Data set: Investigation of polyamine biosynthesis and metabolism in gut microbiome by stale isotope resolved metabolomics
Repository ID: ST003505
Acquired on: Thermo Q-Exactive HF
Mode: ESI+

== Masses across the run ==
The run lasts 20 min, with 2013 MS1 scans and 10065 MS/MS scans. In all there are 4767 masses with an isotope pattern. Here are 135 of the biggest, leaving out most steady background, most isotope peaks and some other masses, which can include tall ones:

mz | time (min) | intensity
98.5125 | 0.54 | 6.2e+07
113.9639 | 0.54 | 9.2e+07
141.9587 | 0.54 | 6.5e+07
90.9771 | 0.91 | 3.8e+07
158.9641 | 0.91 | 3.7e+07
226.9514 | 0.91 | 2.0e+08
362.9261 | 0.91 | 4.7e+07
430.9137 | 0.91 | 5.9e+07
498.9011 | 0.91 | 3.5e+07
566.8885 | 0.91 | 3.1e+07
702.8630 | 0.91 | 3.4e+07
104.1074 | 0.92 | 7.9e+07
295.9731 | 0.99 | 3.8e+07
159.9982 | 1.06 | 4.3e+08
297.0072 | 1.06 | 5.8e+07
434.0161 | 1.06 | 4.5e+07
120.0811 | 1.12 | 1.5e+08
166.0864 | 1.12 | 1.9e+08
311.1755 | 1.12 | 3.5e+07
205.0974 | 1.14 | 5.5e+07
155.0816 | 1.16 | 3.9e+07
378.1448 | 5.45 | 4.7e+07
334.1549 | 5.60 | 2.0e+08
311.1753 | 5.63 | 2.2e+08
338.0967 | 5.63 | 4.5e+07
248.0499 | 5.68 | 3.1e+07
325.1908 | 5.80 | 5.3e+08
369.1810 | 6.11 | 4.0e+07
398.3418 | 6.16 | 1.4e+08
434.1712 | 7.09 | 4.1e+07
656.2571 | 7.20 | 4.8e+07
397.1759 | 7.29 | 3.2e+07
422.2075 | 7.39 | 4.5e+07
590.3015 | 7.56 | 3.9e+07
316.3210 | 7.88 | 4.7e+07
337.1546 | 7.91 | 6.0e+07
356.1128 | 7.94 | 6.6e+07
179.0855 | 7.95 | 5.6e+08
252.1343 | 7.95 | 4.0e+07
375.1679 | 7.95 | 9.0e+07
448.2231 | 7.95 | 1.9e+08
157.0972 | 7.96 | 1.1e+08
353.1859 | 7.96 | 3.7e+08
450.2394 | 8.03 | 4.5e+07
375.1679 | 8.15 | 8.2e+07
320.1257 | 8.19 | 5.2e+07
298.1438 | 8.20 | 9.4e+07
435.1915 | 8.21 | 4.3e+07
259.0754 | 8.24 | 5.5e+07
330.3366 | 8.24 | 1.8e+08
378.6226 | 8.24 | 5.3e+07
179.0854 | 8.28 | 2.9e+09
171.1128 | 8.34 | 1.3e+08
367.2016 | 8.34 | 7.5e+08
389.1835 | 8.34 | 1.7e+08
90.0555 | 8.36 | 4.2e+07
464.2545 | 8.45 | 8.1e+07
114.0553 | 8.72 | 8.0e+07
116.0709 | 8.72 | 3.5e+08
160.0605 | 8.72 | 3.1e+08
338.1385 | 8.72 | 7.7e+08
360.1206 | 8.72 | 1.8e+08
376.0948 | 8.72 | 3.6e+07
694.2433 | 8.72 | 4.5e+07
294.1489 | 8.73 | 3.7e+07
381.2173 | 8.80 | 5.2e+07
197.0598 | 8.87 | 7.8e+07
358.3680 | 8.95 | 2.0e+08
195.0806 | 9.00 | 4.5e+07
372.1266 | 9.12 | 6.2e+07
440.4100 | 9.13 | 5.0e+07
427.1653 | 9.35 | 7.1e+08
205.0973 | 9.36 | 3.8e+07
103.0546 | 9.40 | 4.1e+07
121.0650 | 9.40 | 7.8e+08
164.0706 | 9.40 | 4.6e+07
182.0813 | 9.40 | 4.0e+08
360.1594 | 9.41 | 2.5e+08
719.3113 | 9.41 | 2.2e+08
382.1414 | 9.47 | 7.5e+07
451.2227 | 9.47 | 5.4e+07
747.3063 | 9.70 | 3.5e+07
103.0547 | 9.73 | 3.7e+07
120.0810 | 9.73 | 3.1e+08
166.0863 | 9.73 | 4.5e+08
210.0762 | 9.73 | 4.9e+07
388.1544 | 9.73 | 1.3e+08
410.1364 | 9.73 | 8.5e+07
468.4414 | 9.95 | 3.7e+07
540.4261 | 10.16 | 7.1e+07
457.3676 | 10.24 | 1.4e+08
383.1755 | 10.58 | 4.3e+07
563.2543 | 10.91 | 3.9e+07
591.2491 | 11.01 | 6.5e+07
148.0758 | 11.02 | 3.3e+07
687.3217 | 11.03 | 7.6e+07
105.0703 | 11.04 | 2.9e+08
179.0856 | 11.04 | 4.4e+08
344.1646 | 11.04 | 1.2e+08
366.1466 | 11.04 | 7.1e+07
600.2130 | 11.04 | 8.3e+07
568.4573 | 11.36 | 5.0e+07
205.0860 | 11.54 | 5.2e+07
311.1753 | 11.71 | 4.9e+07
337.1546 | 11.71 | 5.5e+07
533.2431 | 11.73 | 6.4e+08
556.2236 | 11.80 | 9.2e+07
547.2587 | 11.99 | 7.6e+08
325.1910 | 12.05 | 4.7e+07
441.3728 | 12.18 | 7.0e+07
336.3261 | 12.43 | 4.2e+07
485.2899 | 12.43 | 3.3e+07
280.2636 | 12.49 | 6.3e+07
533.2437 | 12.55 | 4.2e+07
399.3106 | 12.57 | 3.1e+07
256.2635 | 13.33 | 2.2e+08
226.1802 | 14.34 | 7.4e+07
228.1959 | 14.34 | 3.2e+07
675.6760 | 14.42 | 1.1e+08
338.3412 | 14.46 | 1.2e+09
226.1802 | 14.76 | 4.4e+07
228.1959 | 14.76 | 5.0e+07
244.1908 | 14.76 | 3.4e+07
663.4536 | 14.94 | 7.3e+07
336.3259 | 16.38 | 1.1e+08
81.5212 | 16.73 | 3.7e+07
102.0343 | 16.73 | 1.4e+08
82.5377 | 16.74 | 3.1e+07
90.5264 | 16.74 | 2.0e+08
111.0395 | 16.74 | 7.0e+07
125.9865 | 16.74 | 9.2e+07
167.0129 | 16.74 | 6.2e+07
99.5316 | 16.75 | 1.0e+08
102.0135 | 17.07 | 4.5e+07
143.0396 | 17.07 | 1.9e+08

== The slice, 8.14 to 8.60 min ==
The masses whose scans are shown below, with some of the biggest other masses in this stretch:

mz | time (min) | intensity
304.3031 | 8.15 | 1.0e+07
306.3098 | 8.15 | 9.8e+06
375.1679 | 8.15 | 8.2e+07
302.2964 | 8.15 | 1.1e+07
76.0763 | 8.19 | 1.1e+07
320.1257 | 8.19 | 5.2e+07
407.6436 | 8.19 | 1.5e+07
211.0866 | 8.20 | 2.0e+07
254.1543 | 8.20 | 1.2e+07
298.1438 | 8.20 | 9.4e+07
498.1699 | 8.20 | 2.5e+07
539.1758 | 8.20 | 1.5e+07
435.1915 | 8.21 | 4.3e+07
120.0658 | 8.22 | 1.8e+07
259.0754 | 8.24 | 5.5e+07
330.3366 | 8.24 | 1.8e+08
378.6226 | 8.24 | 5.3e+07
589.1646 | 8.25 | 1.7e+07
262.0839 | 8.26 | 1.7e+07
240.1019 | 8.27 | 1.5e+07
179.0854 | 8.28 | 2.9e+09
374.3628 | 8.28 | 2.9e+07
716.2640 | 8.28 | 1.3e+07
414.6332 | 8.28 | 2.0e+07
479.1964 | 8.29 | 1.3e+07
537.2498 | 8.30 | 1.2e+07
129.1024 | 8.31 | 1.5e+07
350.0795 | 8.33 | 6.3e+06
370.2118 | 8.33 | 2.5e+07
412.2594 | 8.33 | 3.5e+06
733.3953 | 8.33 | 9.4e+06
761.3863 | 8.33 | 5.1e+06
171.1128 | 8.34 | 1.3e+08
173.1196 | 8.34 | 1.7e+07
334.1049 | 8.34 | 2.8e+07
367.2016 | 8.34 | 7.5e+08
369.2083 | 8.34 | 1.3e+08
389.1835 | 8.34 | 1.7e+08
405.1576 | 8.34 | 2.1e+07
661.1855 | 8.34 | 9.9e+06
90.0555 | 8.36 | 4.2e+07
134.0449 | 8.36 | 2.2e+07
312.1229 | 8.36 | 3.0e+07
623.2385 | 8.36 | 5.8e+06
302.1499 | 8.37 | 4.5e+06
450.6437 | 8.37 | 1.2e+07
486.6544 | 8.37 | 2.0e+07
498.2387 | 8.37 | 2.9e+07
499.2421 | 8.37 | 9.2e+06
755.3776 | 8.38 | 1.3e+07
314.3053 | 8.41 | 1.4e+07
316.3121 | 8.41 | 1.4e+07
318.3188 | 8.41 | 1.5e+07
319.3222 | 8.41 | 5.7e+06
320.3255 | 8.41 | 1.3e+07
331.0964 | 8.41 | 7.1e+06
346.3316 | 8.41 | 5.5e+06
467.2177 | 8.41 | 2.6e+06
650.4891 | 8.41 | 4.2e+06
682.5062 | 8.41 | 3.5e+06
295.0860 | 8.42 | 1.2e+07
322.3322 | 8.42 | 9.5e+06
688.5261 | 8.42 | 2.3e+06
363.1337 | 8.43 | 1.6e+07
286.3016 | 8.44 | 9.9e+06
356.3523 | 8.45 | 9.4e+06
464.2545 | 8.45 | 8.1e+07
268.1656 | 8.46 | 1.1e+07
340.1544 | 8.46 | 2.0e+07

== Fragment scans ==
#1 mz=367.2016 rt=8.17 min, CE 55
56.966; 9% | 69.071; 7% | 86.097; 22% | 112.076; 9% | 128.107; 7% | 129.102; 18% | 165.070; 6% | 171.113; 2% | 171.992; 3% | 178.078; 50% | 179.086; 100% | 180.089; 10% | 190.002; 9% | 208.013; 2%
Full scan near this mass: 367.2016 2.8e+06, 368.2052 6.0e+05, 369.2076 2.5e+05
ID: Ion C22H27N2O3+, likely [M+H]+ of C22H26N2O3; structure open. Confidence 0.99. Class: Fluorenes.
Chance of each structure for C22H26N2O3 [M+H]+: 0.22 CC(=O)NCCCCCNC(=O)OCC1c2ccccc2-c2ccccc21 (in silico); 0.78 none of these
Assigned peaks: m/z 179.086 C14H11+ (loss of C8H16N2O3); m/z 178.078 C14H10+•; m/z 165.070 C13H9+; m/z 129.102 C6H13N2O+; m/z 128.107 C7H14NO+; m/z 112.076 C6H10NO+; m/z 86.097 C5H12N+; m/z 69.071 C5H9+

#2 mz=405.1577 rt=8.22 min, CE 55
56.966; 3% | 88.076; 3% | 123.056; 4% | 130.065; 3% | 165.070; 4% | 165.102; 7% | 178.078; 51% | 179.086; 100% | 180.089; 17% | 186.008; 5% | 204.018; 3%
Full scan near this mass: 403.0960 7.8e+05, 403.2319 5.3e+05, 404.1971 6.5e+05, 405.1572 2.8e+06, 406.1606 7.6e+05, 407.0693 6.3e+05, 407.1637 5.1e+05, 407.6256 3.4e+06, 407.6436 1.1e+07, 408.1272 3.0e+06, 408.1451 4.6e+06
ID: Elutes with scan 1, and together they fit one molecule, C22H26N2O3, as [M+H]+ there and [M+K]+ here. So this ion is probably C22H26KN2O3+.
Assigned peaks: m/z 179.086 C14H11+; m/z 178.078 C14H10+•; m/z 165.102 C9H13N2O+; m/z 165.070 C13H9+

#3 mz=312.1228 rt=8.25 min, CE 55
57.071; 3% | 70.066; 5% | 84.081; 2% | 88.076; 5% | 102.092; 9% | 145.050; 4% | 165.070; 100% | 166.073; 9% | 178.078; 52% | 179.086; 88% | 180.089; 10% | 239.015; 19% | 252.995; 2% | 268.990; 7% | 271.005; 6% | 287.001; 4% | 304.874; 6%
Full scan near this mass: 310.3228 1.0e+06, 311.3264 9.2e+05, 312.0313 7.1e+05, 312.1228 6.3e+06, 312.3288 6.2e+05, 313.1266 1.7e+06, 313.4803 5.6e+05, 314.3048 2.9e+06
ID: Best ion formula, uncertain: C18H18NO4+. Confidence 0.85.
Assigned peaks: m/z 179.086 C14H11+ (loss of C4H7NO4); m/z 178.078 C14H10+•; m/z 165.070 C13H9+ (loss of C5H9NO4)

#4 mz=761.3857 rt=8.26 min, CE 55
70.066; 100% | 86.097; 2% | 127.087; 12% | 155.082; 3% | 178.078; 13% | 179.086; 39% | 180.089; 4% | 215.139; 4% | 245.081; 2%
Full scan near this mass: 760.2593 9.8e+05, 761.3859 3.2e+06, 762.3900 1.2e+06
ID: By mass alone: 127.087 C6H11N2O+, 70.066 C4H8N+.

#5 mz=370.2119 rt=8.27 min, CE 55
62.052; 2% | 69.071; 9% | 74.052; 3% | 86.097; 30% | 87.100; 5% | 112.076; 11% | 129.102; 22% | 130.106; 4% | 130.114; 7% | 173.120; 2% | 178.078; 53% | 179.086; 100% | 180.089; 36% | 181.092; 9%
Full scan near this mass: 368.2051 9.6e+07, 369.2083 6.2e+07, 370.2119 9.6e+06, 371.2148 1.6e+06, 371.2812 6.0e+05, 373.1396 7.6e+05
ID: Best ion formula, uncertain: C21H28N3O3+. Confidence 0.63.
Assigned peaks: m/z 179.086 C14H11+ (loss of C7H17N3O3); m/z 178.078 C14H10+•; m/z 129.102 C6H13N2O+; m/z 112.076 C6H10NO+; m/z 86.097 C5H12N+; m/z 69.071 C5H9+

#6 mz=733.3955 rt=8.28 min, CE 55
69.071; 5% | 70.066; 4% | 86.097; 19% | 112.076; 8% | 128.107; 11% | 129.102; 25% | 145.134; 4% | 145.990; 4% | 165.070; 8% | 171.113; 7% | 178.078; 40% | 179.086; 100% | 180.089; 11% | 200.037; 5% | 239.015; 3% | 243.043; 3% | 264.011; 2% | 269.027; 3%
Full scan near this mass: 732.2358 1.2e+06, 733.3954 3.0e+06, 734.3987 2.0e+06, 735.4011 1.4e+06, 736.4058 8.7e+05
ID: Appears at about the same time as scan 1, and the two masses fit one molecule, C22H26N2O3, as [M+H]+ there and [2M+H]+ here. That would make the ion C44H53N4O6+.
Assigned peaks: m/z 179.086 C14H11+; m/z 178.078 C14H10+•; m/z 171.113 C8H15N2O2+; m/z 165.070 C13H9+; m/z 129.102 C6H13N2O+; m/z 128.107 C7H14NO+; m/z 112.076 C6H10NO+; m/z 86.097 C5H12N+; m/z 69.071 C5H9+

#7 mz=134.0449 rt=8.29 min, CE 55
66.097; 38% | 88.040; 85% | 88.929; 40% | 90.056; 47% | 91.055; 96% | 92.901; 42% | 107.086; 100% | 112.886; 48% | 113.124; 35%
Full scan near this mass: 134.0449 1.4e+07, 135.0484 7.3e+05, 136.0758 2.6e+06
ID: Ion C4H8NO4+, likely [M+H]+ of C4H7NO4; structure open. Some main peaks are unassigned, so the spectrum may be mixed.

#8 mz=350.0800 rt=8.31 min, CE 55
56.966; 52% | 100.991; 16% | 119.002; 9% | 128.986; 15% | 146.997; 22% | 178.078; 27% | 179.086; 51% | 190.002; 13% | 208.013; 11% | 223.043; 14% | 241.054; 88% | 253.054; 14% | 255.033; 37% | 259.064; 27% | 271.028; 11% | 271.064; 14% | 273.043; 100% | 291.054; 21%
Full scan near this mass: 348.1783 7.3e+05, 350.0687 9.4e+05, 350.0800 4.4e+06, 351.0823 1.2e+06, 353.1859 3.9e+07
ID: Appears at about the same time as scan 3, and together they fit one molecule, C18H17NO4, as [M+H]+ there and [M+K]+ here. Going by this scan only: Probably not a sample metabolite as such: calcium adduct ion, CaC17H19O4Na+. Confidence 0.58.

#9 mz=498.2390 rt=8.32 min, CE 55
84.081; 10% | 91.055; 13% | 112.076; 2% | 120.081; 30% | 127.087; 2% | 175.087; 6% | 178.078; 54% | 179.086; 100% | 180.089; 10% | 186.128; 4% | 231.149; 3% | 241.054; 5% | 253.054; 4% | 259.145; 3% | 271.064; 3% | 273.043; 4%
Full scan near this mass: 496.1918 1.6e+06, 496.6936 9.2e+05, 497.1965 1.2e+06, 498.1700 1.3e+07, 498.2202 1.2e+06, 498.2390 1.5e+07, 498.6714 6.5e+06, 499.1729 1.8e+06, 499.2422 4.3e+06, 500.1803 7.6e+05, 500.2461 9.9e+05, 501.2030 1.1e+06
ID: By mass alone: 120.081 C8H10N+, 91.055 C7H7+, 84.081 C5H10N+. The spectrum may be mixed.

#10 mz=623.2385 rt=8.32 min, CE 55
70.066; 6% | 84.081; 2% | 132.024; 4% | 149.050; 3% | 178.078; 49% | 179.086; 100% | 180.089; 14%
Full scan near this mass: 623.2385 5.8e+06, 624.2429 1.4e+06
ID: By mass alone: 70.066 C4H8N+.

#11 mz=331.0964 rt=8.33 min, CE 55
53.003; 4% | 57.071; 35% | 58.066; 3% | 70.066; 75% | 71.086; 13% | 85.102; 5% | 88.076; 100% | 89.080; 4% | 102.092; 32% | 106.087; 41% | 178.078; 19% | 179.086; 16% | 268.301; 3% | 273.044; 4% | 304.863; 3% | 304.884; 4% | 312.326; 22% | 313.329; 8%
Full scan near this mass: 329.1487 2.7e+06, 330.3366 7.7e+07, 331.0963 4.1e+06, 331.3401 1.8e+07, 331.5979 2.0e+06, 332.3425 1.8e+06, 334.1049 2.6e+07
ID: By mass alone: 106.087 C4H12NO2+, 102.092 C5H12NO+, 88.076 C4H10NO+, 85.102 C6H13+, 70.066 C4H8N+. The spectrum may be mixed.

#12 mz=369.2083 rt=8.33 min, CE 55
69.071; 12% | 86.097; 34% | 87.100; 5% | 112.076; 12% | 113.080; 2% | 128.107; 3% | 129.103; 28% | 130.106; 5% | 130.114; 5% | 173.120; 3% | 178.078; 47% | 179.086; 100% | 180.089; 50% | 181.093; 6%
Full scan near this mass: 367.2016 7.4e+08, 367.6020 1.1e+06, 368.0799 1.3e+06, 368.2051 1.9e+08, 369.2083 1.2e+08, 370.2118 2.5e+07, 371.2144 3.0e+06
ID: By mass alone: 129.103 C6H13N2O+, 112.076 C6H10NO+, 86.097 C5H12N+, 69.071 C5H9+.

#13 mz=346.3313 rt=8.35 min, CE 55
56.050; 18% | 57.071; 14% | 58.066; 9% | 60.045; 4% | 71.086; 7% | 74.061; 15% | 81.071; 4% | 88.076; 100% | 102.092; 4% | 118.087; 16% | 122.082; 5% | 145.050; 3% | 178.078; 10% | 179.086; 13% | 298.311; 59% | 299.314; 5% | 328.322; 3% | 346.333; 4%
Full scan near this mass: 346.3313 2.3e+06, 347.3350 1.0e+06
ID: [M+H]+ of C20H43NO3; a weak lead is N,N-bis(2-hydroxyethyl)hexadecan-1-amine oxide, CCCCCCCCCCCCCCCC[N+]([O-])(CCO)CCO or something close to it. Confidence 0.58. Class: Organonitrogen compounds.
Assigned peaks: m/z 346.333 precursor; m/z 298.311 C19H40NO+ (loss of CH4O2); m/z 122.082 C4H12NO3+; m/z 118.087 C5H12NO2+; m/z 88.076 C4H10NO+; m/z 81.071 C6H9+; m/z 74.061 C3H8NO+; m/z 71.086 C5H11+; m/z 58.066 C3H8N+; m/z 57.071 C4H9+; m/z 56.050 C3H6N+

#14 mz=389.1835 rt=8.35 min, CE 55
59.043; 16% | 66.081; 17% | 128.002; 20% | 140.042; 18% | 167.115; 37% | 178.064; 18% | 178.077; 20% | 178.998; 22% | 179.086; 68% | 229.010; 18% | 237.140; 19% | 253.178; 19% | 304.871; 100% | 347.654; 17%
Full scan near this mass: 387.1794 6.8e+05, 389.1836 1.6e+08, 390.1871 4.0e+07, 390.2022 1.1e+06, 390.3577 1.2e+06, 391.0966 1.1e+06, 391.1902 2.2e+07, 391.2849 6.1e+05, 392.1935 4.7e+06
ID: Comes out with scan 1, and together they fit one molecule, C22H26N2O3, as [M+H]+ there and [M+Na]+ here. That would make the ion C22H26N2NaO3+.

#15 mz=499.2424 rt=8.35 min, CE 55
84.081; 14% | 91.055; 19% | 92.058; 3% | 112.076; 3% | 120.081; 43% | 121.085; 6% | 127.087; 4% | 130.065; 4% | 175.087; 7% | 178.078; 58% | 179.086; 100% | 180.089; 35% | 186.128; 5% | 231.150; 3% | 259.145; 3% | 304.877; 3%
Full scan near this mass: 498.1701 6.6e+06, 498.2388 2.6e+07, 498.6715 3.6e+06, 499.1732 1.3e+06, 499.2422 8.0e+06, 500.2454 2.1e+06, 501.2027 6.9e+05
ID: By mass alone: 120.081 C8H10N+, 91.055 C7H7+, 84.081 C5H10N+.

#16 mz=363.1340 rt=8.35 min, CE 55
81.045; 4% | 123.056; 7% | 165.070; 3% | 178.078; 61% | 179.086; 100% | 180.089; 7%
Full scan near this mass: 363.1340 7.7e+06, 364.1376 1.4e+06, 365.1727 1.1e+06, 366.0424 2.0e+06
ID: Best ion formula, uncertain: C21H19N2O4+. Confidence 0.61.
Chance of each structure for C21H18N2O4 [M+H]+: 0.49 Cn1cc(NC(=O)OCC2c3ccccc3-c3ccccc32)cc1C(=O)O; 0.51 none of these
Assigned peaks: m/z 179.086 C14H11+ (loss of C7H8N2O4); m/z 178.078 C14H10+•; m/z 123.056 C6H7N2O+; m/z 81.045 C4H5N2+

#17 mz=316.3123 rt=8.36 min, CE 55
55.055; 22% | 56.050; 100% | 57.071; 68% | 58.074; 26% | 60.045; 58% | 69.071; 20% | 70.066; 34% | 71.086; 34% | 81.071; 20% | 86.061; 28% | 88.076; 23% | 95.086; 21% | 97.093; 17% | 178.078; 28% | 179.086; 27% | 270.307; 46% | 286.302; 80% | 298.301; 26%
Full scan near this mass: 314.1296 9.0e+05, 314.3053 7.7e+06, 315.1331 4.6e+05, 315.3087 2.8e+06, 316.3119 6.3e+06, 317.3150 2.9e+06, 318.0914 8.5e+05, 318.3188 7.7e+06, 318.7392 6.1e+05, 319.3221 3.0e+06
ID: Best ion formula, uncertain: C19H40NO2+. The selected precursor is its M+2 isotope peak. Confidence 0.79.

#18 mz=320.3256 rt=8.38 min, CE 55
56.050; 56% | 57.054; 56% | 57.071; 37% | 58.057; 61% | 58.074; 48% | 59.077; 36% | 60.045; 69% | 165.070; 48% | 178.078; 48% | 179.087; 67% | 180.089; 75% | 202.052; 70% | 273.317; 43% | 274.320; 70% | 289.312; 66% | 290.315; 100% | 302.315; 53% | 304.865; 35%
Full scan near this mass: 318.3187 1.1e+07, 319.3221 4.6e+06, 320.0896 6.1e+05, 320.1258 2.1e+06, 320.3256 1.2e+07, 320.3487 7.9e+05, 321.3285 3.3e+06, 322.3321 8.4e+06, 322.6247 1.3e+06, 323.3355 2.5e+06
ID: Mass differences fit H2O to 302.315, CH2O2 to 274.320.

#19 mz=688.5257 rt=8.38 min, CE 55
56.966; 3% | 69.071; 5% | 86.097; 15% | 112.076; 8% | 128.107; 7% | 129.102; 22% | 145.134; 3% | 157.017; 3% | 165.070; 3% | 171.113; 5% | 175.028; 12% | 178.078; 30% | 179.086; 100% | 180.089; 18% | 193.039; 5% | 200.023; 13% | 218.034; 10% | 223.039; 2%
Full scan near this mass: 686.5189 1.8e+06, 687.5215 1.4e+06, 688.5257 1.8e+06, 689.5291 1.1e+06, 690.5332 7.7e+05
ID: By mass alone: 129.102 C6H13N2O+, 128.107 C7H14NO+, 112.076 C6H10NO+, 86.097 C5H12N+.

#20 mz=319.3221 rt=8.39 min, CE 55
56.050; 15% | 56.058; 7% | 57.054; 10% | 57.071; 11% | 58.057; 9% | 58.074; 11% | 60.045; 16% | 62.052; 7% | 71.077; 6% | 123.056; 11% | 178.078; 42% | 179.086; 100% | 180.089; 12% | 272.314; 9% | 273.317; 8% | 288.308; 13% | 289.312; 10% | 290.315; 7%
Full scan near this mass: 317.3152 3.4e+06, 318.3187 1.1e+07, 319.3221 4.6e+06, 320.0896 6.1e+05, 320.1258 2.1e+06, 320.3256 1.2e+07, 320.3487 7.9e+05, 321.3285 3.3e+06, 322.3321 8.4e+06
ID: Unassigned.

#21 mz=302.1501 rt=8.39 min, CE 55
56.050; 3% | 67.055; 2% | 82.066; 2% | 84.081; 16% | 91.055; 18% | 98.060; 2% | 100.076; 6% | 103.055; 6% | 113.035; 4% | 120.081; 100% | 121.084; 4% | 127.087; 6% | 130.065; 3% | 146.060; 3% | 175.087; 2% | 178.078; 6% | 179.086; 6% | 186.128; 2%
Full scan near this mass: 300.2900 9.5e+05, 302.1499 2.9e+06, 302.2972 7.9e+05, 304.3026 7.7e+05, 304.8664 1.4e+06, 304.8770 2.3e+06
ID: Best ion formula, uncertain: C16H20N3O3+. Confidence 0.51.
Assigned peaks: m/z 179.086 C14H11+ (loss of C2H9N3O3); m/z 127.087 C6H11N2O+ (loss of C10H9NO2); m/z 120.081 C8H10N+ (loss of C8H10N2O3); m/z 103.055 C8H7+ (loss of C8H13N3O3); m/z 100.076 C5H10NO+; m/z 91.055 C7H7+; m/z 84.081 C5H10N+

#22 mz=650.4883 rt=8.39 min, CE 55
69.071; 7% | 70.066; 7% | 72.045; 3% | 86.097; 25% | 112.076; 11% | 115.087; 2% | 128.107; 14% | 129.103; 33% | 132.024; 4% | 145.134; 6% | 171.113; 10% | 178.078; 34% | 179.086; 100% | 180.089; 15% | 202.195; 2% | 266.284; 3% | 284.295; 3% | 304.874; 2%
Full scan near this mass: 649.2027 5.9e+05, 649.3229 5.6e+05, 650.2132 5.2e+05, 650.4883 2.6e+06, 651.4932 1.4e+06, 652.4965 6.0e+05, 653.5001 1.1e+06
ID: By mass alone: 171.113 C8H15N2O2+, 145.134 C7H17N2O+, 129.103 C6H13N2O+, 128.107 C7H14NO+, 112.076 C6H10NO+, 86.097 C5H12N+, 70.066 C4H8N+, 69.071 C5H9+.

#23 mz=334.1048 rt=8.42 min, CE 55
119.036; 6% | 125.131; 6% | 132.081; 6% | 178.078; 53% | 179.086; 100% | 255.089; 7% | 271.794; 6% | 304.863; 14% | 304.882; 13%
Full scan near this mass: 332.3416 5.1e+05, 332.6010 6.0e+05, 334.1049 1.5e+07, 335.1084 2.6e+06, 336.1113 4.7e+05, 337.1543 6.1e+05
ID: Comes out with scan 3, and together they fit one molecule, C18H17NO4, as [M+H]+ there and [M+Na]+ here. The ion is then C18H17NNaO4+.
Assigned peaks: m/z 179.086 C14H11+ (loss of C4H6NNaO4); m/z 178.078 C14H10+•; m/z 132.081 C9H10N+

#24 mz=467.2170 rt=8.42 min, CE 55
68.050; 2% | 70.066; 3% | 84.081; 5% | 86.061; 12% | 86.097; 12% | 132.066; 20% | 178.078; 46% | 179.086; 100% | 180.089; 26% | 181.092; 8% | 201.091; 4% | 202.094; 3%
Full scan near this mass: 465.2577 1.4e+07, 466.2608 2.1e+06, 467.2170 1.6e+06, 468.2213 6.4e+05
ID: [M+H]+ of C26H30N2O6; a weak lead is CC(C)CC(NC(=O)OCC1c2ccccc2-c2ccccc21)C(=O)N1CC(O)CC1C(=O)O or something close to it. Confidence 0.51.
Assigned peaks: m/z 179.086 C14H11+; m/z 178.078 C14H10+•; m/z 132.066 C5H10NO3+; m/z 86.097 C5H12N+; m/z 86.061 C4H8NO+; m/z 84.081 C5H10N+

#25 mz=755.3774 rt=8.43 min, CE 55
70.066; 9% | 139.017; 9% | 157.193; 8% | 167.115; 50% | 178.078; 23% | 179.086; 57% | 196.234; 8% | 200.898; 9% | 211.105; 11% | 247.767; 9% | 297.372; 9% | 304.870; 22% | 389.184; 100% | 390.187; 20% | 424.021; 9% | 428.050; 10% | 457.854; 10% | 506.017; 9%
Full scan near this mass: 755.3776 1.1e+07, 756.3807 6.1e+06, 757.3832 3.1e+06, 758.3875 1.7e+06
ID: This mass peaks at the same time as that of scan 1, and together they fit one molecule, C22H26N2O3, as [M+H]+ there and [2M+Na]+ here. The ion is then C44H52N4NaO6+.
Assigned peaks: m/z 389.184 C19H25N4O5+; m/z 179.086 C14H11+; m/z 178.078 C14H10+•; m/z 70.066 C4H8N+

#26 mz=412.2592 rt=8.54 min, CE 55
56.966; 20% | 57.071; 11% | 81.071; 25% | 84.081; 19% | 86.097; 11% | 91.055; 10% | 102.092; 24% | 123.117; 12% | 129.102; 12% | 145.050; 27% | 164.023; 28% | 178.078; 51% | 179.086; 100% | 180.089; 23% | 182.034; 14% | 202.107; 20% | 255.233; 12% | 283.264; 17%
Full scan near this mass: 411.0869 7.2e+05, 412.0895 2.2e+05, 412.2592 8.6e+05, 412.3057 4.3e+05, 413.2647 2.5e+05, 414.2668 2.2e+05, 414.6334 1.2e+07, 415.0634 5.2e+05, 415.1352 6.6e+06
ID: Candidate ion formulas, none certain: C24H34N3O3+, score 0.21. By mass alone: 129.102 C6H13N2O+, 123.117 C9H15+, 102.092 C5H12NO+, 91.055 C7H7+, 86.097 C5H12N+, 84.081 C5H10N+, 81.071 C6H9+.

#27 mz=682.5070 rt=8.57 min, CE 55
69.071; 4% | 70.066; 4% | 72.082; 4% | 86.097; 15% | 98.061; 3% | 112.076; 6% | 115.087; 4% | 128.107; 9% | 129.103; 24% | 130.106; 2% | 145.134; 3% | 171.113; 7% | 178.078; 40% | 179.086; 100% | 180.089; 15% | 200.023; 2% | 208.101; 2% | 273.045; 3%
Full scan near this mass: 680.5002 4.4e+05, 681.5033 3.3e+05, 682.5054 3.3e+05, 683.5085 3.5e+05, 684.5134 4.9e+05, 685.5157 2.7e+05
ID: By mass alone: 171.113 C8H15N2O2+, 129.103 C6H13N2O+, 128.107 C7H14NO+, 112.076 C6H10NO+, 86.097 C5H12N+.

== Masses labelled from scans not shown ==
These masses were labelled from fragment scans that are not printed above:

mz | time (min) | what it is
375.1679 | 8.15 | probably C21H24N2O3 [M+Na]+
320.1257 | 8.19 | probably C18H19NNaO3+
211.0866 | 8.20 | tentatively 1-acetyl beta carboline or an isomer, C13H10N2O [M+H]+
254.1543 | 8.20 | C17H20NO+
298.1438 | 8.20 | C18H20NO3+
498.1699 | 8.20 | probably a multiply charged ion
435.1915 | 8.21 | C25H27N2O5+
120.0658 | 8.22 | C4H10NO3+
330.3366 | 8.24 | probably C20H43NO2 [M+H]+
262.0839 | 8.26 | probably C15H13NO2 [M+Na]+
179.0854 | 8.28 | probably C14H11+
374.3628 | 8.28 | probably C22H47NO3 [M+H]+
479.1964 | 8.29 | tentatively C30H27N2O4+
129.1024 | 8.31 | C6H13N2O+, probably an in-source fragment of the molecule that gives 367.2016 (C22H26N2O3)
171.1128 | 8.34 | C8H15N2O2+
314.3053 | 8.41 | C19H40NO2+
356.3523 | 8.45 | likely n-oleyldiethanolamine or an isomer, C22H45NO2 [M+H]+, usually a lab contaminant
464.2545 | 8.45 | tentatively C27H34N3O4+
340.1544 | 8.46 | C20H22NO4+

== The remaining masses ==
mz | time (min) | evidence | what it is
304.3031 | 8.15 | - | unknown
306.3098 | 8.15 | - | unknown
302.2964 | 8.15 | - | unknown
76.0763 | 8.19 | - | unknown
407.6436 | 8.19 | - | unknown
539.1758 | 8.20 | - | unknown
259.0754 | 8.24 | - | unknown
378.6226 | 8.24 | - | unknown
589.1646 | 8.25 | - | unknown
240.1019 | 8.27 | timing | probably [M+H]+ of the molecule that gives 262.0839 (C15H13NO2)
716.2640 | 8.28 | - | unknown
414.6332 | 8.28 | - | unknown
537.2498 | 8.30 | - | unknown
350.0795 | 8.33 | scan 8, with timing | probably [M+K]+ of the molecule that gives 312.1229 (tentatively C18H17NO4)
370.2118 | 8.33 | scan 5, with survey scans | probably an isotope peak of 369.2083, and not the ion that its scan alone suggests
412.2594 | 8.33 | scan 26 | unknown
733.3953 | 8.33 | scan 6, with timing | probably [2M+H]+ of the molecule that gives 367.2016 (C22H26N2O3)
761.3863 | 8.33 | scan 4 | unknown
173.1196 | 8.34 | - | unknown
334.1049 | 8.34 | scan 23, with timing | probably [M+Na]+ of the molecule that gives 312.1229 (tentatively C18H17NO4)
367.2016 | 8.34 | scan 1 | probably C22H26N2O3 [M+H]+
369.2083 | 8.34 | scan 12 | unknown
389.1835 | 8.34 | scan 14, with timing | probably [M+Na]+ of the molecule that gives 367.2016 (C22H26N2O3)
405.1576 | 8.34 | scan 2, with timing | probably [M+K]+ of the molecule that gives 367.2016 (C22H26N2O3)
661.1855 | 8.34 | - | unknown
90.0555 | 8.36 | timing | probably an in-source fragment of the molecule that gives 134.0449 (C4H7NO4)
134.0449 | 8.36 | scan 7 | probably C4H7NO4 [M+H]+ (the spectrum may be mixed)
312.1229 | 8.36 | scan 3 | tentatively C18H18NO4+, which with 334.1049 and 350.0795 fits [M+H]+ of C18H17NO4
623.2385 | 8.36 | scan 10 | unknown
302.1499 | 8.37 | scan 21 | tentatively C16H20N3O3+
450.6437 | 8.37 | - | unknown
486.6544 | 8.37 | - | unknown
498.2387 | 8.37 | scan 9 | unknown
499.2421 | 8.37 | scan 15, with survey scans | probably an isotope peak of 498.2387
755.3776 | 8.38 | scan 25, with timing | probably [2M+Na]+ of the molecule that gives 367.2016 (C22H26N2O3)
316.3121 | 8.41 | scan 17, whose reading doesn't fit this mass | unknown
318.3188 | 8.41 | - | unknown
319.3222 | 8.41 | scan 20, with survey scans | probably an isotope peak of 318.3188
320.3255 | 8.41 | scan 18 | unknown
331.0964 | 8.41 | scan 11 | unknown
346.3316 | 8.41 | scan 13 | tentatively N,N-bis(2-hydroxyethyl)hexadecan-1-amine oxide or an isomer, C20H43NO3 [M+H]+, usually a lab contaminant
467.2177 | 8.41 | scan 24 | tentatively CC(C)CC(NC(=O)OCC1c2ccccc2-c2ccccc21)C(=O)N1CC(O)CC1C(=O)O or an isomer, C26H30N2O6 [M+H]+
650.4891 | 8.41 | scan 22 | unknown
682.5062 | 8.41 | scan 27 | unknown
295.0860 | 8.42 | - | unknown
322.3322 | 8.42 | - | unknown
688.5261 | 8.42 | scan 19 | unknown
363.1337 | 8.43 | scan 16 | tentatively C21H19N2O4+
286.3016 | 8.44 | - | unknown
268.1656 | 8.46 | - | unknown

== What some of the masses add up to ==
- At 8.26 min, 2 masses probably come from one molecule, C15H13NO2: 262.0839 [M+Na]+ and 240.1019 [M+H]+.
- At 8.34 min, 6 masses probably come from one molecule, C22H26N2O3: 367.2016 [M+H]+, 389.1835 [M+Na]+, 405.1576 [M+K]+, 733.3953 [2M+H]+, 755.3776 [2M+Na]+ and 129.1024 fragment.
- At 8.36 min, 2 masses probably come from one molecule, C4H7NO4: 134.0449 [M+H]+ and 90.0555 fragment.
- At 8.36 min, 3 masses probably come from one molecule, C18H17NO4: 312.1229 [M+H]+, 334.1049 [M+Na]+ and 350.0795 [M+K]+.